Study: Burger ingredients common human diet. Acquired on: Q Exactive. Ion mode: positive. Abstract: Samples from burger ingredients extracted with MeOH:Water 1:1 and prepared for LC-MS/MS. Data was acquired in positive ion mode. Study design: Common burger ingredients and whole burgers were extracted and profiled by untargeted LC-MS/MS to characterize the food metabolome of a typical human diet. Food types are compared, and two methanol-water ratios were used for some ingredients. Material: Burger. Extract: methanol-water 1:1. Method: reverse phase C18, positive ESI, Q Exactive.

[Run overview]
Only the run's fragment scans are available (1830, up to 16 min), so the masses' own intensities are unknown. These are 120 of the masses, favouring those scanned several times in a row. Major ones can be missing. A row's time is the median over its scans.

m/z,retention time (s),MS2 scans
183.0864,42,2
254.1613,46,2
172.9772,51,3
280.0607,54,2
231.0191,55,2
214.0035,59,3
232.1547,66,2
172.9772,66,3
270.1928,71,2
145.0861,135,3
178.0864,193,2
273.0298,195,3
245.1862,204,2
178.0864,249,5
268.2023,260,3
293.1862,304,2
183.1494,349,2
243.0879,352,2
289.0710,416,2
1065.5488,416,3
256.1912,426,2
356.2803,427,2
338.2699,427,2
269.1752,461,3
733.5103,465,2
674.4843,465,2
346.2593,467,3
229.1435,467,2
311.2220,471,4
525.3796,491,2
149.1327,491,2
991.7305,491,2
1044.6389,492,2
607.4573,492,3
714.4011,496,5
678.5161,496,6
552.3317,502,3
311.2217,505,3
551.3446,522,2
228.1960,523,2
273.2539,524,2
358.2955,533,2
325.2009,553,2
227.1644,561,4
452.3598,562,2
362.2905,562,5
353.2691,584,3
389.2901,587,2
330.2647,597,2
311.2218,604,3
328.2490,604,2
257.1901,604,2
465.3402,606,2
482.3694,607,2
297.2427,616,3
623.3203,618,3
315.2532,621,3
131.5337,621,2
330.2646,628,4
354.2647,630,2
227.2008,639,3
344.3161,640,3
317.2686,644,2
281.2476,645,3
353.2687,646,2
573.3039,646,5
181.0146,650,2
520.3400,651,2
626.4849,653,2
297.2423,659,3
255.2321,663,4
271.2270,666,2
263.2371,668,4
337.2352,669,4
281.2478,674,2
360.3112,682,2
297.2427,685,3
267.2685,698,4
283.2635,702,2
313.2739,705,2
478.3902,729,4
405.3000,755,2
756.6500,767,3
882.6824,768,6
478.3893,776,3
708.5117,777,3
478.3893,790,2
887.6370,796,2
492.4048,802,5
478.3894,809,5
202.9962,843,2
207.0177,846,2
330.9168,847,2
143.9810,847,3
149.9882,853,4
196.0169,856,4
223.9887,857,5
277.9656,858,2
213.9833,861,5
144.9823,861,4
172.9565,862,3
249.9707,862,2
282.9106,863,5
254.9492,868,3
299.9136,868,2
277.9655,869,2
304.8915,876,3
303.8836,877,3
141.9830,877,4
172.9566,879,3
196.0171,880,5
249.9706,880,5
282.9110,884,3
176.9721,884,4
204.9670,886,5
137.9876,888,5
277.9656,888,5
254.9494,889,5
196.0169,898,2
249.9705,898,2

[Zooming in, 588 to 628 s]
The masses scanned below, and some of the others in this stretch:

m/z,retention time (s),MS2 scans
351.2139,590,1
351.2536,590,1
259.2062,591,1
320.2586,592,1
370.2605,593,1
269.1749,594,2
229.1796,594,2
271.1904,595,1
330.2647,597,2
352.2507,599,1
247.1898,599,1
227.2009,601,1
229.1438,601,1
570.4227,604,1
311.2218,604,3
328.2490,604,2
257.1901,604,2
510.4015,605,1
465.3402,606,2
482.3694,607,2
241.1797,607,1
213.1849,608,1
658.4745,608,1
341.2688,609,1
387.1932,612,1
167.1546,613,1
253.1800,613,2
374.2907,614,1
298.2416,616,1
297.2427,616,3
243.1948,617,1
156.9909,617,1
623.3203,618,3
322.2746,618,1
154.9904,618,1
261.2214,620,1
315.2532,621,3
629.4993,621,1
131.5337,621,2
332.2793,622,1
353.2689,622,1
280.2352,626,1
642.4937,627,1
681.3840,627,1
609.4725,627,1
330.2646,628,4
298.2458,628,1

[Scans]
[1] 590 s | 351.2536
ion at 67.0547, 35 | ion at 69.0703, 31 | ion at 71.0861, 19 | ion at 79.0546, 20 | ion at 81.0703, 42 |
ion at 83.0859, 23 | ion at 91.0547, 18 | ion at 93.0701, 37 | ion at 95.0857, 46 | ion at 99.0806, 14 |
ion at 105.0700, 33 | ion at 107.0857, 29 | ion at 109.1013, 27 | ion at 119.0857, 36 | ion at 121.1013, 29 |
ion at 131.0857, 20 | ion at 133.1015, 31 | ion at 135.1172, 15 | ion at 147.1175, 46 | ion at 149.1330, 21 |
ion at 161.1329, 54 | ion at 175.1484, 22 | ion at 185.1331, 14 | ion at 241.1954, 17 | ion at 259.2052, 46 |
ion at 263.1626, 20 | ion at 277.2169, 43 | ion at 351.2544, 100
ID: Ion formula C21H35O4+; adduct and structure open.
Peak formulas, by exact mass:
- 67.0547 C5H7+
- 69.0703 C5H9+
- 71.0861 C5H11+
- 79.0546 C6H7+
- 81.0703 C6H9+
- 83.0859 C6H11+
- 91.0547 C7H7+
- 93.0701 C7H9+
- 95.0857 C7H11+
- 99.0806 C6H11O+
- 105.0700 C8H9+
- 107.0857 C8H11+
- 109.1013 C8H13+
- 119.0857 C9H11+
- 121.1013 C9H13+
- 131.0857 C10H11+
- 133.1015 C10H13+
- 135.1172 C10H15+
- 147.1175 C11H15+
- 149.1330 C11H17+
- 161.1329 C12H17+ loss of C9H18O4
- 175.1484 C13H19+ loss of C8H16O4
- 185.1331 C14H17+
- 241.1954 C18H25+
- 259.2052 C18H27O+ loss of C3H8O3
- 277.2169 C18H29O2+ loss of C3H6O2
- 351.2544 C21H35O4+ precursor

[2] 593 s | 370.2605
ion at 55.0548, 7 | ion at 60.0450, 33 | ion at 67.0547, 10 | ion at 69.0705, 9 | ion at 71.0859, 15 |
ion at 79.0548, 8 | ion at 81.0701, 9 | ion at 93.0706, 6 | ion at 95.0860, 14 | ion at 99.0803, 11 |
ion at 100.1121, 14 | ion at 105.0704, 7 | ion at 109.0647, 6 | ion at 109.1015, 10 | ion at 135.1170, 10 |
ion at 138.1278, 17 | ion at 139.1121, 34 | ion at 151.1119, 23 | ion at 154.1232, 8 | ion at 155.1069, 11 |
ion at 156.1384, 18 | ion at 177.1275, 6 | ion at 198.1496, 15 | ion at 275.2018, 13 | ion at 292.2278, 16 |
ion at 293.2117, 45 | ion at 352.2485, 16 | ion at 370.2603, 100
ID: Ion formula C20H36NO5+; adduct and structure open.
Peak formulas, by exact mass:
- 55.0548 C4H7+
- 60.0450 C2H6NO+
- 67.0547 C5H7+
- 69.0705 C5H9+
- 71.0859 C5H11+
- 79.0548 C6H7+
- 81.0701 C6H9+
- 93.0706 C7H9+
- 95.0860 C7H11+
- 99.0803 C6H11O+
- 100.1121 C6H14N+
- 105.0704 C8H9+
- 109.0647 C7H9O+
- 109.1015 C8H13+
- 135.1170 C10H15+
- 138.1278 C9H16N+
- 139.1121 C9H15O+
- 151.1119 C10H15O+
- 154.1232 C9H16NO+
- 155.1069 C9H15O2+
- 156.1384 C9H18NO+
- 177.1275 C12H17O+ loss of C8H19NO4
- 198.1496 C11H20NO2+ loss of C9H16O3
- 275.2018 C18H27O2+
- 292.2278 C18H30NO2+ loss of C2H6O3
- 293.2117 C18H29O3+ loss of C2H7NO2
- 352.2485 C20H34NO4+ loss of H2O
- 370.2603 C20H36NO5+ precursor

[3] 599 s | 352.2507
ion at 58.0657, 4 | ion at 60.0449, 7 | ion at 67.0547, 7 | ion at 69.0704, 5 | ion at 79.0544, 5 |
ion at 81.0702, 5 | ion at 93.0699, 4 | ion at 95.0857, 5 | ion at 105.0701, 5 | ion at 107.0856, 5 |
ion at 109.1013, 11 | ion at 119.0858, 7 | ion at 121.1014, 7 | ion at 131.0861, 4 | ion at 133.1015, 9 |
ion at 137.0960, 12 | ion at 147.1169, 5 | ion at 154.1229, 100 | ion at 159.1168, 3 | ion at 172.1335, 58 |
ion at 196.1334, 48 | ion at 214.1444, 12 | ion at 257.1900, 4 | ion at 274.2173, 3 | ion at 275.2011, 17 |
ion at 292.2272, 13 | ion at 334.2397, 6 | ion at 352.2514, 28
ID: Fragments with one fitting formula: 137.0960 C9H13O+, 133.1015 C10H13+, 121.1014 C9H13+, 119.0858 C9H11+, 109.1013 C8H13+, 107.0856 C8H11+, 105.0701 C8H9+, 95.0857 C7H11+, 69.0704 C5H9+, 67.0547 C5H7+, 60.0449 C2H6NO+. No confident formula. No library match.

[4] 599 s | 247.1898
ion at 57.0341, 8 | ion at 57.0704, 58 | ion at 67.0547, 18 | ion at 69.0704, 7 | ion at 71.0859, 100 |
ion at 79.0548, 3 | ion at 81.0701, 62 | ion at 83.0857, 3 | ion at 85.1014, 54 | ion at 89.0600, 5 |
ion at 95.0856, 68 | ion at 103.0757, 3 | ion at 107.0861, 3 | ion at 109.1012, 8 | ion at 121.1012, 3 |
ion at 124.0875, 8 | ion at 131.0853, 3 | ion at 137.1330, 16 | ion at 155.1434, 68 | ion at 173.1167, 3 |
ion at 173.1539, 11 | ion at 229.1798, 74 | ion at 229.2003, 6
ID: Likely the lipid MG 10:0 (C13H26O4, [M+H]+).
Peak formulas, by exact mass:
- 57.0341 C3H5O+ loss of C10H22O3
- 57.0704 C4H9+ loss of C9H18O4
- 67.0547 C5H7+
- 69.0704 C5H9+ loss of C8H18O4
- 71.0859 C5H11+ loss of C8H16O4
- 81.0701 C6H9+
- 85.1014 C6H13+ loss of C7H14O4
- 89.0600 C4H9O2+ loss of C9H18O2
- 95.0856 C7H11+
- 109.1012 C8H13+
- 137.1330 C10H17+
- 155.1434 C10H19O+ loss of C3H8O3
- 173.1539 C10H21O2+ loss of C3H6O2
- 229.1798 C13H25O3+ loss of H2O

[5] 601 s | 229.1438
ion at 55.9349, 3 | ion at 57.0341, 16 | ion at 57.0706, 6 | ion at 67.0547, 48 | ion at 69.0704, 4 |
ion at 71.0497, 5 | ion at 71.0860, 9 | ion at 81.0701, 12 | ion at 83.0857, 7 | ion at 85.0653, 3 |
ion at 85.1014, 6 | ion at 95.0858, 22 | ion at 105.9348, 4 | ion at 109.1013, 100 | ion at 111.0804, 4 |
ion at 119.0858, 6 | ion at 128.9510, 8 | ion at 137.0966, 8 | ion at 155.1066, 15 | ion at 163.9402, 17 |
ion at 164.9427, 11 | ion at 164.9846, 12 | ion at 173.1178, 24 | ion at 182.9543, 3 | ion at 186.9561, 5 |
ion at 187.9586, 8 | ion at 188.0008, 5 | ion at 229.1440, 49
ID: Best ion formula, uncertain: C12H21O4+.
Peak formulas, by exact mass:
- 57.0341 C3H5O+ loss of C9H16O3
- 57.0706 C4H9+ loss of C8H12O4
- 67.0547 C5H7+ loss of C7H14O4
- 69.0704 C5H9+ loss of C7H12O4
- 71.0497 C4H7O+ loss of C8H14O3
- 71.0860 C5H11+ loss of C7H10O4
- 81.0701 C6H9+ loss of C6H12O4
- 83.0857 C6H11+ loss of C6H10O4
- 85.1014 C6H13+ loss of C6H8O4
- 95.0858 C7H11+ loss of C5H10O4
- 109.1013 C8H13+ loss of C4H8O4
- 119.0858 C9H11+
- 137.0966 C9H13O+ loss of C3H8O3
- 155.1066 C9H15O2+ loss of C3H6O2
- 173.1178 C9H17O3+ loss of C3H4O
- 229.1440 C12H21O4+ precursor

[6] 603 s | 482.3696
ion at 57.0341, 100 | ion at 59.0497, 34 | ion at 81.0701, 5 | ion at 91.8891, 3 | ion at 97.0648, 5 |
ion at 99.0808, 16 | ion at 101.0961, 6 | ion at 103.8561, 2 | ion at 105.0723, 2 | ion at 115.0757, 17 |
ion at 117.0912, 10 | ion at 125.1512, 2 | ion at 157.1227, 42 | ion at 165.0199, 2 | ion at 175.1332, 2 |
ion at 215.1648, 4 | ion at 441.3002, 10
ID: Ion C24H52NO8+, likely [M+NH4]+ of C24H48O8; structure open. Likely class: Organooxygen compounds.
Peak formulas, by exact mass:
- 57.0341 C3H5O+
- 59.0497 C3H7O+
- 81.0701 C6H9+
- 97.0648 C6H9O+
- 99.0808 C6H11O+
- 101.0961 C6H13O+
- 115.0757 C6H11O2+
- 117.0912 C6H13O2+
- 157.1227 C9H17O2+
Structure candidates for C24H48O8 [M+NH4]+, most likely first:
- C=CCOCC(C)OCC(C)OCC(C)OCC(C)OCC(C)OCC(C)OCC(C)O (in silico): 0.22
- other: 0.78

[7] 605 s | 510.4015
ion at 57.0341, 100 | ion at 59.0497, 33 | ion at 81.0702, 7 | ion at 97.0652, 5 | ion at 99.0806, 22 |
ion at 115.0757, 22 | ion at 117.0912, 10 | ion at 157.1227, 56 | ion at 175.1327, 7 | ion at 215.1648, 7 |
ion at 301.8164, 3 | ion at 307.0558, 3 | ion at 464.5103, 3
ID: Ion C26H56NO8+, likely [M+NH4]+ of C26H52O8; structure open.
Peak formulas, by exact mass:
- 57.0341 C3H5O+
- 59.0497 C3H7O+
- 81.0702 C6H9+
- 97.0652 C6H9O+
- 99.0806 C6H11O+
- 115.0757 C6H11O2+
- 117.0912 C6H13O2+
- 157.1227 C9H17O2+
- 175.1327 C9H19O3+
- 215.1648 C12H23O3+
Structure candidates for C26H52O8 [M+NH4]+, most likely first:
- C=CCOCC(C)OCC(C)OCC(C)OCC(C)OCC(C)OCC(C)OCC(C)OCC (in silico): 0.08
- C=CCOC(C)COC(C)COC(C)COC(C)COC(C)COC(C)COC(C)COCC (in silico): 0.04
- other: 0.88

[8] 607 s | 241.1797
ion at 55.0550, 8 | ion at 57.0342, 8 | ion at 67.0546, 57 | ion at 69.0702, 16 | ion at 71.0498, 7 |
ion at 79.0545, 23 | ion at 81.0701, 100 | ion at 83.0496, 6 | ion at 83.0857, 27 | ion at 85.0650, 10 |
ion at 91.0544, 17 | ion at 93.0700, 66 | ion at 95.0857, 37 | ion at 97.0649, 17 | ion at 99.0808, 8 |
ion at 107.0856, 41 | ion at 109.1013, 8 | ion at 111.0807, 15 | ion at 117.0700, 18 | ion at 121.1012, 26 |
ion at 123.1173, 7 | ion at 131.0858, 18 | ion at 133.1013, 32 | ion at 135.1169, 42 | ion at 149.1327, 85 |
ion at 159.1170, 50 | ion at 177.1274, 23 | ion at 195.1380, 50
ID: A weak lead: FA 12:2;O ethyl ester, C14H24O3, [M+H]+.
Peak formulas, by exact mass:
- 55.0550 C4H7+ loss of C10H18O3
- 57.0342 C3H5O+ loss of C11H20O2
- 67.0546 C5H7+ loss of C9H18O3
- 69.0702 C5H9+ loss of C9H16O3
- 71.0498 C4H7O+ loss of C10H18O2
- 79.0545 C6H7+ loss of C8H18O3
- 81.0701 C6H9+ loss of C8H16O3
- 83.0496 C5H7O+ loss of C9H18O2
- 83.0857 C6H11+ loss of C8H14O3
- 85.0650 C5H9O+ loss of C9H16O2
- 91.0544 C7H7+
- 93.0700 C7H9+ loss of C7H16O3
- 95.0857 C7H11+ loss of C7H14O3
- 97.0649 C6H9O+ loss of C8H16O2
- 99.0808 C6H11O+ loss of C8H14O2
- 107.0856 C8H11+ loss of C6H14O3
- 109.1013 C8H13+ loss of C6H12O3
- 111.0807 C7H11O+ loss of C7H14O2
- 117.0700 C9H9+
- 121.1012 C9H13+ loss of C5H12O3
- 123.1173 C9H15+ loss of C5H10O3
- 131.0858 C10H11+
- 135.1169 C10H15+ loss of C4H10O3
- 149.1327 C11H17+ loss of C3H8O3
- 159.1170 C12H15+
- 177.1274 C12H17O+
- 195.1380 C12H19O2+ loss of C2H6O

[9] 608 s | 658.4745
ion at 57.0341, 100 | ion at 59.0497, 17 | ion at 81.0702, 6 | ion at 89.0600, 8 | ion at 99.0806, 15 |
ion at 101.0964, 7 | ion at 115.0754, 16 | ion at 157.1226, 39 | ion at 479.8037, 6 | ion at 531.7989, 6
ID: Ion C32H68NO12+, likely [M+NH4]+ of C32H64O12; structure open. Likely class: Organooxygen compounds.
Peak formulas, by exact mass:
- 57.0341 C3H5O+
- 59.0497 C3H7O+
- 81.0702 C6H9+
- 89.0600 C4H9O2+
- 99.0806 C6H11O+
- 101.0964 C6H13O+
- 115.0754 C6H11O2+
- 157.1226 C9H17O2+

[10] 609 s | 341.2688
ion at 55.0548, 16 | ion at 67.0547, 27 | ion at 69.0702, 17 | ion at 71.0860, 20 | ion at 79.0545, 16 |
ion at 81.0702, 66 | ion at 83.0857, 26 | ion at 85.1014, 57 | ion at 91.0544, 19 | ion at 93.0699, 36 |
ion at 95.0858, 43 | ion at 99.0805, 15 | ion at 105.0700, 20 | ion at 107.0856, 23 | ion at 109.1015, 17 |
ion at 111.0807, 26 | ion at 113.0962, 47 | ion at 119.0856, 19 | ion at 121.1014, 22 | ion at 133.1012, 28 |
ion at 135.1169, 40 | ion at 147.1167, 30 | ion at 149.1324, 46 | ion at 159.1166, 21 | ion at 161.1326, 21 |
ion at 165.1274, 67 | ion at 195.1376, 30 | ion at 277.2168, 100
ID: Ion C20H37O4+, likely [M+H]+ of C20H36O4; structure open.
Peak formulas, by exact mass:
- 55.0548 C4H7+
- 67.0547 C5H7+
- 69.0702 C5H9+
- 71.0860 C5H11+
- 79.0545 C6H7+
- 81.0702 C6H9+
- 83.0857 C6H11+
- 85.1014 C6H13+
- 91.0544 C7H7+
- 93.0699 C7H9+
- 95.0858 C7H11+
- 99.0805 C6H11O+
- 105.0700 C8H9+
- 107.0856 C8H11+
- 109.1015 C8H13+
- 111.0807 C7H11O+
- 113.0962 C7H13O+
- 119.0856 C9H11+
- 121.1014 C9H13+
- 133.1012 C10H13+
- 135.1169 C10H15+
- 147.1167 C11H15+
- 149.1324 C11H17+ loss of C9H20O4
- 159.1166 C12H15+
- 161.1326 C12H17+
- 165.1274 C11H17O+ loss of C9H20O3
- 195.1376 C12H19O2+ loss of C8H18O2
- 277.2168 C18H29O2+

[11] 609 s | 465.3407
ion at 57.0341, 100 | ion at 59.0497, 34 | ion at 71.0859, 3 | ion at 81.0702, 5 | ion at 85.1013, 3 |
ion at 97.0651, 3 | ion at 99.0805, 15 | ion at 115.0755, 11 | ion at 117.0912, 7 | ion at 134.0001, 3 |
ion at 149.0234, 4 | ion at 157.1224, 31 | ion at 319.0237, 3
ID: Ion formula C24H49O8+; adduct and structure open. Likely class: Organooxygen compounds.
Peak formulas, by exact mass:
- 57.0341 C3H5O+
- 59.0497 C3H7O+
- 81.0702 C6H9+
- 99.0805 C6H11O+
- 115.0755 C6H11O2+
- 117.0912 C6H13O2+
- 149.0234 C8H5O3+
- 157.1224 C9H17O2+

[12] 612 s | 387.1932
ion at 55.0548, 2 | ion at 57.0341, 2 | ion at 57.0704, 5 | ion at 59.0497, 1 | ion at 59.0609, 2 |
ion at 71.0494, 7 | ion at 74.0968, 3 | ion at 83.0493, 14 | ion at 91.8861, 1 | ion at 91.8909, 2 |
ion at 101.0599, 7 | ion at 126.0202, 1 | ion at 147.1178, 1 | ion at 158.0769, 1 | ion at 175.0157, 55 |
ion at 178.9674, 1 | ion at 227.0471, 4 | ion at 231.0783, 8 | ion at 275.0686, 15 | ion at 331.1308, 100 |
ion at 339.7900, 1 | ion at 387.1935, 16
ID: Best ion formula, uncertain: C21H27N2O5+.

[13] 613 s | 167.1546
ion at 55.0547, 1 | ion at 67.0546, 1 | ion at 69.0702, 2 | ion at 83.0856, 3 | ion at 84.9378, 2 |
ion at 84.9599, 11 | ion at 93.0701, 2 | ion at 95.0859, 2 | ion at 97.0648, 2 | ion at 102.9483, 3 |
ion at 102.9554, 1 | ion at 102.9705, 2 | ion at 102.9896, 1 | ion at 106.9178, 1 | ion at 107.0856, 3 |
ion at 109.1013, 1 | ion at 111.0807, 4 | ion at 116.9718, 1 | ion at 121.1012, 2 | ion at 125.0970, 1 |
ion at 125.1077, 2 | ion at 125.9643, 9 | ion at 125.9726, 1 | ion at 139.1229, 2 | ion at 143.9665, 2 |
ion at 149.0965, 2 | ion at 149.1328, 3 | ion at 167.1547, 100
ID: Best ion formula, uncertain: C10H19N2+. This spectrum alone may not be enough to confirm it.

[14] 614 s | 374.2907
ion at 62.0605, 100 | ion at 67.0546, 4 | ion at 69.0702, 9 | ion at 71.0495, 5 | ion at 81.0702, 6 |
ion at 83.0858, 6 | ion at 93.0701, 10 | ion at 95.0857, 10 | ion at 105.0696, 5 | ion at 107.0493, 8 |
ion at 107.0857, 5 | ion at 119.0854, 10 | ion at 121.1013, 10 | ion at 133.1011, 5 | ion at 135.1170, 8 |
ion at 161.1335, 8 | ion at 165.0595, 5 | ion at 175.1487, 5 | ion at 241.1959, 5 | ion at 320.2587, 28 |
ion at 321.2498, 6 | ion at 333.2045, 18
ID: Ion C20H40NO5+, likely [M+H]+ of C20H39NO5; structure open. Likely class: Organonitrogen compounds.
Peak formulas, by exact mass:
- 62.0605 C2H8NO+
- 67.0546 C5H7+
- 69.0702 C5H9+
- 71.0495 C4H7O+
- 81.0702 C6H9+
- 83.0858 C6H11+
- 93.0701 C7H9+
- 95.0857 C7H11+
- 105.0696 C8H9+
- 107.0493 C7H7O+
- 107.0857 C8H11+
- 119.0854 C9H11+
- 121.1013 C9H13+
- 133.1011 C10H13+
- 135.1170 C10H15+
- 161.1335 C12H17+
- 175.1487 C13H19+
- 241.1959 C18H25+
- 320.2587 C20H34NO2+ loss of 3 H2O

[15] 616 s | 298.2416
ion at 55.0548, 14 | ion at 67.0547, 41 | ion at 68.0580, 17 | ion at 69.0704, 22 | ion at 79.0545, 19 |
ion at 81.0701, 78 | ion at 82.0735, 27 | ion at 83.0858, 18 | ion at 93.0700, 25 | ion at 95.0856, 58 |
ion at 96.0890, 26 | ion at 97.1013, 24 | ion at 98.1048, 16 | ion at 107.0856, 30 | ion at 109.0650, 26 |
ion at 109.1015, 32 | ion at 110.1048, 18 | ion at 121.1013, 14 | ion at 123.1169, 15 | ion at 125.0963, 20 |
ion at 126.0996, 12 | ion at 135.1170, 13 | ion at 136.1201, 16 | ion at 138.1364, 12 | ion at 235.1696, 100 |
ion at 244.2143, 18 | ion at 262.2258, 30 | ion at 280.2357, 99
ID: Fragments with one fitting formula: 97.1013 C7H13+, 95.0856 C7H11+, 93.0700 C7H9+, 83.0858 C6H11+, 81.0701 C6H9+, 79.0545 C6H7+, 69.0704 C5H9+, 67.0547 C5H7+, 55.0548 C4H7+. No confident formula. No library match.

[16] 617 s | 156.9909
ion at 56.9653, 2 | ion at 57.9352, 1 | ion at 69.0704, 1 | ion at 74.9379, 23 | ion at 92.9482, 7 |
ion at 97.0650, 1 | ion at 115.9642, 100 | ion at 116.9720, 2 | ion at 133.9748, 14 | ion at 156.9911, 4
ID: Likely inorganic or metal-containing ion.

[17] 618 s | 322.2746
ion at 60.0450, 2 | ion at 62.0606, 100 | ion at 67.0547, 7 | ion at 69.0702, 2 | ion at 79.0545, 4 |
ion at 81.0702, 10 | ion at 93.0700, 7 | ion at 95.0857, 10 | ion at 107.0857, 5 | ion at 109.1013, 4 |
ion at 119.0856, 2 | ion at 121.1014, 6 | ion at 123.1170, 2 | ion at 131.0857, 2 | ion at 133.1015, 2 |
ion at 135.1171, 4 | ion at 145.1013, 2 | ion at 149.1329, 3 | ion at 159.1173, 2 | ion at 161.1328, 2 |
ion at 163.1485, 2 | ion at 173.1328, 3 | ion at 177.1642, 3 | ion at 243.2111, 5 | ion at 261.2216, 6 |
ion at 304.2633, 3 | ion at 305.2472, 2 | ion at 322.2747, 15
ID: A weak lead: NAE 18:3, C20H35NO2, [M+H]+.
Peak formulas, by exact mass:
- 62.0606 C2H8NO+
- 67.0547 C5H7+
- 81.0702 C6H9+
- 93.0700 C7H9+
- 95.0857 C7H11+
- 107.0857 C8H11+
- 109.1013 C8H13+
- 121.1014 C9H13+
- 243.2111 C18H27+
- 261.2216 C18H29O+ loss of C2H7NO
- 322.2747 C20H36NO2+ precursor

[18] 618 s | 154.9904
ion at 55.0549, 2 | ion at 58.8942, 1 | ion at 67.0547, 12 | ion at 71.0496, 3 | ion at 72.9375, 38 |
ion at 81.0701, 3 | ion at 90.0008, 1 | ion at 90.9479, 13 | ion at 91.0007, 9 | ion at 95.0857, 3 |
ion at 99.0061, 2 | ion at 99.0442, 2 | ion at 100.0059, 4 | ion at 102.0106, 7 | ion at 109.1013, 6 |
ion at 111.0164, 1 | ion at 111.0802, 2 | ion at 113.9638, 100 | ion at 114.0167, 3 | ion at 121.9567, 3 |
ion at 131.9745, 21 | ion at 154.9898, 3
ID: Likely inorganic or metal-containing ion.

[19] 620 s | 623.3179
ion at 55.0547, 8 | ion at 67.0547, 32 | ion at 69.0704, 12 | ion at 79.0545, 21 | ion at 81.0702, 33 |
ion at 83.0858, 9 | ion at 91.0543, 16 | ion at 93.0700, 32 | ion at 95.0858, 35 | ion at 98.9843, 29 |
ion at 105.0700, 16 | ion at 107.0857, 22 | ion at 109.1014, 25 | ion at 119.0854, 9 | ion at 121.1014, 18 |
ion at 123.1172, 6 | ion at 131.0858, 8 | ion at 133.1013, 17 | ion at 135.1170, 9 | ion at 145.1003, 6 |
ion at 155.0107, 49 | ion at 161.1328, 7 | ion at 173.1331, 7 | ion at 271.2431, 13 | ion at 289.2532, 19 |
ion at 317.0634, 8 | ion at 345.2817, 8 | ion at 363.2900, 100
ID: Likely the lipid LPI 20:3 (C29H51O12P, [M+H]+).
Peak formulas, by exact mass:
- 55.0547 C4H7+
- 67.0547 C5H7+
- 69.0704 C5H9+
- 79.0545 C6H7+
- 81.0702 C6H9+
- 83.0858 C6H11+
- 91.0543 C7H7+
- 93.0700 C7H9+
- 95.0858 C7H11+
- 98.9843 H4O4P+
- 105.0700 C8H9+
- 107.0857 C8H11+
- 109.1014 C8H13+
- 119.0854 C9H11+
- 121.1014 C9H13+
- 123.1172 C9H15+
- 131.0858 C10H11+
- 133.1013 C10H13+
- 135.1170 C10H15+
- 155.0107 C3H8O5P+
- 161.1328 C12H17+
- 173.1331 C13H17+
- 271.2431 C20H31+
- 289.2532 C20H33O+
- 317.0634 C9H18O10P+
- 363.2900 C23H39O3+

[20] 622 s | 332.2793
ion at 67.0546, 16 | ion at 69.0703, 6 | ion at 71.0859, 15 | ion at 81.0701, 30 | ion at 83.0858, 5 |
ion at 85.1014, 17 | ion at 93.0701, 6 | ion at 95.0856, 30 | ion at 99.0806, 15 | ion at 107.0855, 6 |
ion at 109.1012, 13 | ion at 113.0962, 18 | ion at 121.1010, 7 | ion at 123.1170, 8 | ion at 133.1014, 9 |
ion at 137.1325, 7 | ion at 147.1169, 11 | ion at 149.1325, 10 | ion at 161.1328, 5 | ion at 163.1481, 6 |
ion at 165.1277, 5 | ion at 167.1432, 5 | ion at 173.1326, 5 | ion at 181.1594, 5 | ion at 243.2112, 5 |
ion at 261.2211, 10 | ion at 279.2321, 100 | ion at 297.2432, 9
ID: Ion C18H38NO4+, likely [M+NH4]+ of C18H34O4; structure open.
Peak formulas, by exact mass:
- 67.0546 C5H7+
- 69.0703 C5H9+
- 71.0859 C5H11+
- 81.0701 C6H9+
- 83.0858 C6H11+
- 85.1014 C6H13+
- 93.0701 C7H9+
- 95.0856 C7H11+
- 99.0806 C6H11O+
- 107.0855 C8H11+
- 109.1012 C8H13+
- 113.0962 C7H13O+
- 121.1010 C9H13+
- 123.1170 C9H15+
- 133.1014 C10H13+
- 137.1325 C10H17+
- 147.1169 C11H15+
- 149.1325 C11H17+
- 161.1328 C12H17+
- 163.1481 C12H19+
- 165.1277 C11H17O+
- 167.1432 C11H19O+
- 173.1326 C13H17+
- 181.1594 C12H21O+
- 243.2112 C18H27+
- 261.2211 C18H29O+
- 279.2321 C18H31O2+ loss of 2 H2O + NH3
- 297.2432 C18H33O3+ loss of H2O + NH3

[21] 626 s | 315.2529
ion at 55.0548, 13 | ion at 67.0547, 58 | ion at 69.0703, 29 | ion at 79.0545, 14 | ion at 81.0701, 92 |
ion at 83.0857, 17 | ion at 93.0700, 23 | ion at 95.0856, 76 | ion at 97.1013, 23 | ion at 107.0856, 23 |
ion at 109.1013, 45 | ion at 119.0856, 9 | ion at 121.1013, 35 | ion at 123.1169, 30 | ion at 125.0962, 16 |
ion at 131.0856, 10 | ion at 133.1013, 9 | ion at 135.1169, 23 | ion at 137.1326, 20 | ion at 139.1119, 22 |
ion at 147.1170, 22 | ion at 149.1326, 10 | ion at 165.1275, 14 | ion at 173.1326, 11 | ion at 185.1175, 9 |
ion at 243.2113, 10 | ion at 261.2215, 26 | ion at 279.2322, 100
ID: Comes out with scan 20, and together they fit one molecule, C18H34O4, as [M+NH4]+ there and [M+H]+ here. A weak lead: FA 18:1;O2, C18H34O4, [M+H]+.
Peak formulas, by exact mass:
- 55.0548 C4H7+
- 67.0547 C5H7+
- 69.0703 C5H9+
- 79.0545 C6H7+
- 81.0701 C6H9+
- 83.0857 C6H11+
- 93.0700 C7H9+
- 95.0856 C7H11+
- 97.1013 C7H13+
- 107.0856 C8H11+
- 109.1013 C8H13+
- 119.0856 C9H11+
- 121.1013 C9H13+
- 123.1169 C9H15+ loss of C9H20O4
- 125.0962 C8H13O+ loss of C10H22O3
- 131.0856 C10H11+
- 133.1013 C10H13+
- 135.1169 C10H15+
- 137.1326 C10H17+ loss of C8H18O4
- 139.1119 C9H15O+ loss of C9H20O3
- 147.1170 C11H15+
- 149.1326 C11H17+
- 165.1275 C11H17O+
- 173.1326 C13H17+
- 185.1175 C10H17O3+ loss of C8H18O
- 243.2113 C18H27+
- 261.2215 C18H29O+ loss of 3 H2O
- 279.2322 C18H31O2+ loss of 2 H2O

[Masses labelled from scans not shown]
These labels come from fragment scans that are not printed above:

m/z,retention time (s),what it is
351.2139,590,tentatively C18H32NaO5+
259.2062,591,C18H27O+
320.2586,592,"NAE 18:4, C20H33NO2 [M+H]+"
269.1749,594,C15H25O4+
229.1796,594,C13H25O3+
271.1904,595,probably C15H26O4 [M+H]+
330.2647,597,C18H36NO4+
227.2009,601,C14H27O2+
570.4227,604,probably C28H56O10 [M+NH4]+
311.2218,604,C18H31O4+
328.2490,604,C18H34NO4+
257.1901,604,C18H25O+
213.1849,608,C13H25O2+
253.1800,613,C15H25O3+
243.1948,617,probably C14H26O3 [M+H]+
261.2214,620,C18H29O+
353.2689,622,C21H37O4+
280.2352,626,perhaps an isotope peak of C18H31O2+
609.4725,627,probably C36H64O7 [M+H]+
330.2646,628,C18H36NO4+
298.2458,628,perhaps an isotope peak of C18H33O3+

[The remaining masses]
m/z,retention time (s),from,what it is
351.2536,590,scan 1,C21H35O4+
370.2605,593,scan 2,C20H36NO5+
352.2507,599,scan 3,no label
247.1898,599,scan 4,"likely MG 10:0, C13H26O4 [M+H]+"
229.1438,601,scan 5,tentatively C12H21O4+
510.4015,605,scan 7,probably C26H52O8 [M+NH4]+
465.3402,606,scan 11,C24H49O8+
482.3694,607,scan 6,probably C24H48O8 [M+NH4]+
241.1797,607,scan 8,"tentatively FA 12:2;O ethyl ester, C14H24O3 [M+H]+"
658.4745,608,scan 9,probably C32H64O12 [M+NH4]+
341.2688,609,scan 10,probably C20H36O4 [M+H]+
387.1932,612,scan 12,tentatively C21H27N2O5+
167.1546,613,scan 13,tentatively C10H19N2+
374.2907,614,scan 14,probably C20H39NO5 [M+H]+
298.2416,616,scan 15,no label
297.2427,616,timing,probably [M+H-H2O]+ of the molecule that gives 315.2532 (tentatively FA 18:1;O2)
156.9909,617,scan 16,probably an inorganic or metal-containing ion
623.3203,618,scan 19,"likely LPI 20:3, C29H51O12P [M+H]+"
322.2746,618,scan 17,"tentatively NAE 18:3, C20H35NO2 [M+H]+"
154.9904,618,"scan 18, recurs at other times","probably an inorganic or metal-containing ion (perhaps background, or a peak's tail)"
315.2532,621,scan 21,"tentatively FA 18:1;O2, C18H34O4 [M+H]+"
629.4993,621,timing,probably [2M+H]+ of the molecule that gives 315.2532 (tentatively FA 18:1;O2)
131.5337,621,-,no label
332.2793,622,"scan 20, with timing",probably [M+NH4]+ of the molecule that gives 315.2532 (tentatively FA 18:1;O2)
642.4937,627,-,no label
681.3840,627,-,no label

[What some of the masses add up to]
- At 621 s, 4 masses probably come from one molecule, tentatively FA 18:1;O2 (C18H34O4): 315.2532 [M+H]+, 332.2793 [M+NH4]+, 297.2427 [M+H-H2O]+ and 629.4993 [2M+H]+.